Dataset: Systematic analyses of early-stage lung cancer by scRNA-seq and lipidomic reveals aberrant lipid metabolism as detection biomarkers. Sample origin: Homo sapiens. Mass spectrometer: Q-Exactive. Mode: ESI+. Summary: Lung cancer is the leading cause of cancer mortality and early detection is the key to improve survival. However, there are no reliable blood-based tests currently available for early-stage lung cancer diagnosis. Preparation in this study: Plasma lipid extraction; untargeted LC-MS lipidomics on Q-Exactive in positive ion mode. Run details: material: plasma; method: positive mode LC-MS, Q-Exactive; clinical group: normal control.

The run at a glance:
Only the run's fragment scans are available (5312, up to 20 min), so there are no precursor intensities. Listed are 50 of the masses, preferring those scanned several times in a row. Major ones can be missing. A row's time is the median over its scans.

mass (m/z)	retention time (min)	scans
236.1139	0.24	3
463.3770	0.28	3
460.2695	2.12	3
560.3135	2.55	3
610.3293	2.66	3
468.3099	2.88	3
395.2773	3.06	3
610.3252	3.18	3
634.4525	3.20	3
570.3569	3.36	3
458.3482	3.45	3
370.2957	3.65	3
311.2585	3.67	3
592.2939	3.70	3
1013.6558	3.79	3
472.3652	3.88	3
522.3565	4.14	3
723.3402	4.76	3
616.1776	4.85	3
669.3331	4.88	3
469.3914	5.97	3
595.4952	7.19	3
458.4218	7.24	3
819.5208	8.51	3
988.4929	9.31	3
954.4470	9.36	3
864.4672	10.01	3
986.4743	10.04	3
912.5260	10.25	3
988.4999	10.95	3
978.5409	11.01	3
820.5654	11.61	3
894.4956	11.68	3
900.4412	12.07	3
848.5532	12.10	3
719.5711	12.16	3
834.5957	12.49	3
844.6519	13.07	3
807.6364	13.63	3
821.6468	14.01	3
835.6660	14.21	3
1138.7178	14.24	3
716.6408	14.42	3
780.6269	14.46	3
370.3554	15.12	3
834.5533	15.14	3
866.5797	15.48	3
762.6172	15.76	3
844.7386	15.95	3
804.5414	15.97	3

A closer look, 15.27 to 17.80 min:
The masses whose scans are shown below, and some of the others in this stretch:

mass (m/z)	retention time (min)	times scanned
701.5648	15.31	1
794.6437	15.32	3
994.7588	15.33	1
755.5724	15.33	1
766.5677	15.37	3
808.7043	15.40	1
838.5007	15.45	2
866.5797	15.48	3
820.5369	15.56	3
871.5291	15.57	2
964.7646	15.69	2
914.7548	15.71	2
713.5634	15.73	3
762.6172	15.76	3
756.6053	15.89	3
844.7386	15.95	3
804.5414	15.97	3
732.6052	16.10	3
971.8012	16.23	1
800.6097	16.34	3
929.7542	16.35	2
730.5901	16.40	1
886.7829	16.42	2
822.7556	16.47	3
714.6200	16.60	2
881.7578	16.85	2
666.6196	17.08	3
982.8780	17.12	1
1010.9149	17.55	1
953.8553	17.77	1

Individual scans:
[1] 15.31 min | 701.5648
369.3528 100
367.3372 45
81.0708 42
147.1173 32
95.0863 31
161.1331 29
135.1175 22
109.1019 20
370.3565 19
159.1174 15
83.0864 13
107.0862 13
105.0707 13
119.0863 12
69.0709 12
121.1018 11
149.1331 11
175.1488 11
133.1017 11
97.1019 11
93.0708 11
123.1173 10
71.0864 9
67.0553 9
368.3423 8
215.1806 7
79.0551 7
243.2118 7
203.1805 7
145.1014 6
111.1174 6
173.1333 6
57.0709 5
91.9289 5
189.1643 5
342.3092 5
Low-mass fragments fit 173.1333 C13H17+, 161.1331 C12H17+, 159.1174 C12H15+, 149.1331 C11H17+, 147.1173 C11H15+, 135.1175 C10H15+, 133.1017 C10H13+, 123.1173 C9H15+, 121.1018 C9H13+, 119.0863 C9H11+, 111.1174 C8H15+, 109.1019 C8H13+, 107.0862 C8H11+, 105.0707 C8H9+, 97.1019 C7H13+, 95.0863 C7H11+, 93.0708 C7H9+, 83.0864 C6H11+, 81.0708 C6H9+, 79.0551 C6H7+, 71.0864 C5H11+, 69.0709 C5H9+, 67.0553 C5H7+, 57.0709 C4H9+. No confident formula. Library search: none.

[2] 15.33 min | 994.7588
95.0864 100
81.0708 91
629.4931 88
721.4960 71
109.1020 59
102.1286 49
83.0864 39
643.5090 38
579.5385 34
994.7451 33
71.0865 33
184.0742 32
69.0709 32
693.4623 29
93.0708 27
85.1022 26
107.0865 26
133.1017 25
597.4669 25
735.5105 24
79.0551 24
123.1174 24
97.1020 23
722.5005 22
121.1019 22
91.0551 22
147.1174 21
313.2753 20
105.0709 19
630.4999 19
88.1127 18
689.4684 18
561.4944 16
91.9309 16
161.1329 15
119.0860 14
Low-mass fragments fit 147.1174 C11H15+, 133.1017 C10H13+, 123.1174 C9H15+, 121.1019 C9H13+, 119.0860 C9H11+, 109.1020 C8H13+, 107.0865 C8H11+, 105.0709 C8H9+, 102.1286 C6H16N+, 97.1020 C7H13+, 95.0864 C7H11+, 93.0708 C7H9+, 91.0551 C7H7+, 88.1127 C5H14N+, 85.1022 C6H13+, 83.0864 C6H11+, 81.0708 C6H9+, 79.0551 C6H7+, 71.0865 C5H11+, 69.0709 C5H9+. Often a marker: 91.0551 (benzyl or tropylium); isomers are possible. No confident formula. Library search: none.

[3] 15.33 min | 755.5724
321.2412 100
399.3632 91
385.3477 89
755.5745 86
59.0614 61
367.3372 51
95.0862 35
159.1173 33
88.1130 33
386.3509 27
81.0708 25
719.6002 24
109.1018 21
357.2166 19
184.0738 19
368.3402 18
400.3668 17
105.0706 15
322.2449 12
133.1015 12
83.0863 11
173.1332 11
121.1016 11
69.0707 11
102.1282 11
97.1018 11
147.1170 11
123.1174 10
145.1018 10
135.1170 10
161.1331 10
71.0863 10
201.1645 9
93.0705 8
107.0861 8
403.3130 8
Losses from the precursor: HCl to 719.6002. Low-mass fragments fit 161.1331 C12H17+, 145.1018 C11H13+, 133.1015 C10H13+, 123.1174 C9H15+, 121.1016 C9H13+, 109.1018 C8H13+, 107.0861 C8H11+, 105.0706 C8H9+, 102.1282 C6H16N+, 97.1018 C7H13+, 95.0862 C7H11+, 93.0705 C7H9+, 88.1130 C5H14N+, 83.0863 C6H11+, 81.0708 C6H9+, 71.0863 C5H11+, 69.0707 C5H9+, 59.0614 C2H7N2+. Candidate ion formulas, none certain: C42H80N2O7P+ 0.10. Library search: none.

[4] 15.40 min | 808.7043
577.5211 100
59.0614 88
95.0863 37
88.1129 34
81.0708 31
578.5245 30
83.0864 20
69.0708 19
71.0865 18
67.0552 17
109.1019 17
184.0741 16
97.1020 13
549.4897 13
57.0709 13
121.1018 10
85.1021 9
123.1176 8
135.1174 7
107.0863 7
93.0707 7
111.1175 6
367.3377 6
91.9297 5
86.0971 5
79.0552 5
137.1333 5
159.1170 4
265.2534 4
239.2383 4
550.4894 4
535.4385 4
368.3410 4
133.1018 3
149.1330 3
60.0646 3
Low-mass fragments fit 135.1174 C10H15+, 123.1176 C9H15+, 121.1018 C9H13+, 111.1175 C8H15+, 109.1019 C8H13+, 107.0863 C8H11+, 97.1020 C7H13+, 95.0863 C7H11+, 93.0707 C7H9+, 88.1129 C5H14N+, 86.0971 C5H12N+, 85.1021 C6H13+, 83.0864 C6H11+, 81.0708 C6H9+, 71.0865 C5H11+, 69.0708 C5H9+, 67.0552 C5H7+, 59.0614 C2H7N2+, 57.0709 C4H9+. No confident formula. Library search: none.

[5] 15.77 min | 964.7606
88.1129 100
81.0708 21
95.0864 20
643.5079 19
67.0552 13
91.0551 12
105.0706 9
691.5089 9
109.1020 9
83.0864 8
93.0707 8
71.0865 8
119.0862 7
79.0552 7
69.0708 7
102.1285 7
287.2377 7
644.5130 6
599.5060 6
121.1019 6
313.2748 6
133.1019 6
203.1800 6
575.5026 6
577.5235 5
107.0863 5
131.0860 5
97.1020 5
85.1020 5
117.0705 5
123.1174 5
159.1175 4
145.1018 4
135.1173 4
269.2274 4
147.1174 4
Low-mass fragments fit 133.1019 C10H13+, 121.1019 C9H13+, 119.0862 C9H11+, 109.1020 C8H13+, 105.0706 C8H9+, 102.1285 C6H16N+, 95.0864 C7H11+, 93.0707 C7H9+, 91.0551 C7H7+, 88.1129 C5H14N+, 83.0864 C6H11+, 81.0708 C6H9+, 79.0552 C6H7+, 71.0865 C5H11+, 69.0708 C5H9+, 67.0552 C5H7+. No confident formula. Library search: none.

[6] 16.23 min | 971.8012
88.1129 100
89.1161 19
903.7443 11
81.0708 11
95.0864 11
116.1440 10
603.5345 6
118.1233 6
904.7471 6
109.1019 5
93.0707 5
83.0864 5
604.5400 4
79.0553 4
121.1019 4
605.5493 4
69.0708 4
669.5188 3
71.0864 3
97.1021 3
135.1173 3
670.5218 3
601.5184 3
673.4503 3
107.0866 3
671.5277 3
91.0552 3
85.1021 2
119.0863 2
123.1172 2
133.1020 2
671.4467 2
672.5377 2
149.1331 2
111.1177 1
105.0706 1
Losses from the precursor: C5H8 to 903.7443. Low-mass fragments fit 118.1233 C6H16NO+, 116.1440 C7H18N+, 109.1019 C8H13+, 95.0864 C7H11+, 88.1129 C5H14N+, 81.0708 C6H9+. No confident formula. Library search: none.

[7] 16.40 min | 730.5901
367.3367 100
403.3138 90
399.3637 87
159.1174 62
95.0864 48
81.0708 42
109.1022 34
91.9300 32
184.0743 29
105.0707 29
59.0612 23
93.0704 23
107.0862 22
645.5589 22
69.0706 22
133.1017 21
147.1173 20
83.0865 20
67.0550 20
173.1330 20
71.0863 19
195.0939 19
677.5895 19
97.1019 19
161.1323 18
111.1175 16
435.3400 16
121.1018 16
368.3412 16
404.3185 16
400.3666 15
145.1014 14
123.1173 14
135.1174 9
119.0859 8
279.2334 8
Low-mass fragments fit 159.1174 C12H15+, 147.1173 C11H15+, 135.1174 C10H15+, 133.1017 C10H13+, 123.1173 C9H15+, 121.1018 C9H13+, 119.0859 C9H11+, 111.1175 C8H15+, 109.1022 C8H13+, 107.0862 C8H11+, 105.0707 C8H9+, 97.1019 C7H13+, 95.0864 C7H11+, 93.0704 C7H9+, 83.0865 C6H11+, 81.0708 C6H9+, 71.0863 C5H11+, 69.0706 C5H9+, 67.0550 C5H7+, 59.0612 C2H7N2+. No confident formula. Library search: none.

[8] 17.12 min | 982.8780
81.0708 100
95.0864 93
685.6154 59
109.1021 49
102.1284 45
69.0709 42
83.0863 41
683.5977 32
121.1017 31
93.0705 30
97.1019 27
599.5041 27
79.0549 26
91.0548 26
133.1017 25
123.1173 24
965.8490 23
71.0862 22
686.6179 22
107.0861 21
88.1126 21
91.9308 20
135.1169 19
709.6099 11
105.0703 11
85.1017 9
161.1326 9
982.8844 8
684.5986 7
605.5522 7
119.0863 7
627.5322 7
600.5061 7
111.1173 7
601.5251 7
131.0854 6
Composition C63H116NO6+; not identified further. Estimated probability 0.95. Likely class: Glycerolipids. A better scan would help confirm this.
Assigned peaks: 69.0709 C5H9+; 71.0862 C5H11+; 79.0549 C6H7+; 81.0708 C6H9+; 83.0863 C6H11+; 85.1017 C6H13+; 91.0548 C7H7+; 93.0705 C7H9+; 95.0864 C7H11+; 97.1019 C7H13+; 105.0703 C8H9+; 107.0861 C8H11+; 109.1021 C8H13+; 111.1173 C8H15+; 119.0863 C9H11+; 121.1017 C9H13+; 123.1173 C9H15+; 131.0854 C10H11+; 133.1017 C10H13+; 135.1169 C10H15+; 161.1326 C12H17+; 599.5041 C39H67O4+; 601.5251 C39H69O4+; 605.5522 C39H73O4+; 683.5977 C45H79O4+; 685.6154 C45H81O4+; 709.6099 C46H79NO4+•; 982.8844 C63H116NO6+ (precursor)

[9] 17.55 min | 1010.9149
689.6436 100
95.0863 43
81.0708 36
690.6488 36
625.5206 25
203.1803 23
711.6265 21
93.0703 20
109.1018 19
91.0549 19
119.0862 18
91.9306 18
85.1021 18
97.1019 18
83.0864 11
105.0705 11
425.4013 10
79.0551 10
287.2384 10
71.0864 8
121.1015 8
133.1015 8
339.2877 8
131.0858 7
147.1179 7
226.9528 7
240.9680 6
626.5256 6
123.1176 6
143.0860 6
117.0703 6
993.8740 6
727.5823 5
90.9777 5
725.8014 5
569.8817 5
Composition C65H120NO6+; not identified further. Estimated probability 1.00. Likely class: Glycerolipids.
Assigned peaks: 71.0864 C5H11+; 79.0551 C6H7+; 81.0708 C6H9+; 83.0864 C6H11+; 85.1021 C6H13+; 91.0549 C7H7+; 93.0703 C7H9+; 95.0863 C7H11+; 97.1019 C7H13+; 105.0705 C8H9+; 109.1018 C8H13+; 117.0703 C9H9+; 119.0862 C9H11+; 121.1015 C9H13+; 123.1176 C9H15+; 131.0858 C10H11+; 133.1015 C10H13+; 143.0860 C11H11+; 147.1179 C11H15+; 203.1803 C15H23+; 287.2384 C20H31O+; 425.4013 C27H53O3+; 625.5206 C41H69O4+

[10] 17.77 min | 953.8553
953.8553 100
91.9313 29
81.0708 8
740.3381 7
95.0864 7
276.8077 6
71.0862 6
Composition C60H114NaO6+; not identified further. Another ion of the same compound would help confirm this.

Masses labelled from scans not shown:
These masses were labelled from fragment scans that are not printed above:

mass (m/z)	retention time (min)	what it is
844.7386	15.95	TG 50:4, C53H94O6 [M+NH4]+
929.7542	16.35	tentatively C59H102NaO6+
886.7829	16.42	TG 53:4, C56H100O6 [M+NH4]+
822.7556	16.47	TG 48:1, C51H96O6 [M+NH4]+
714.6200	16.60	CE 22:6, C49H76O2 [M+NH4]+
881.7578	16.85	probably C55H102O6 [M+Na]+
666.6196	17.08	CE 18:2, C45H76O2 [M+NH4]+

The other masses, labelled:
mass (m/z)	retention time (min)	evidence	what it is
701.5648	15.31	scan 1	unlabelled
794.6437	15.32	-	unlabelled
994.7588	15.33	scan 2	unlabelled
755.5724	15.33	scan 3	unlabelled
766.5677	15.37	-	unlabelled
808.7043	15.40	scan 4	unlabelled
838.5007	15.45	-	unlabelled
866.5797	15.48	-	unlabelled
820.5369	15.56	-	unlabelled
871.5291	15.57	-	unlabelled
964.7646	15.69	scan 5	unlabelled
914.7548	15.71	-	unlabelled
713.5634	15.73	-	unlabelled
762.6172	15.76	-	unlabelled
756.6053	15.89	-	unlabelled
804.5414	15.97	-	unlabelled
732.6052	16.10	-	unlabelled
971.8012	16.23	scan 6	unlabelled
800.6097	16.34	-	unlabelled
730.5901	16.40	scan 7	unlabelled
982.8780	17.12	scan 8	probably C63H116NO6+
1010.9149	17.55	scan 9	C65H120NO6+
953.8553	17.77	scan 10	probably C60H114NaO6+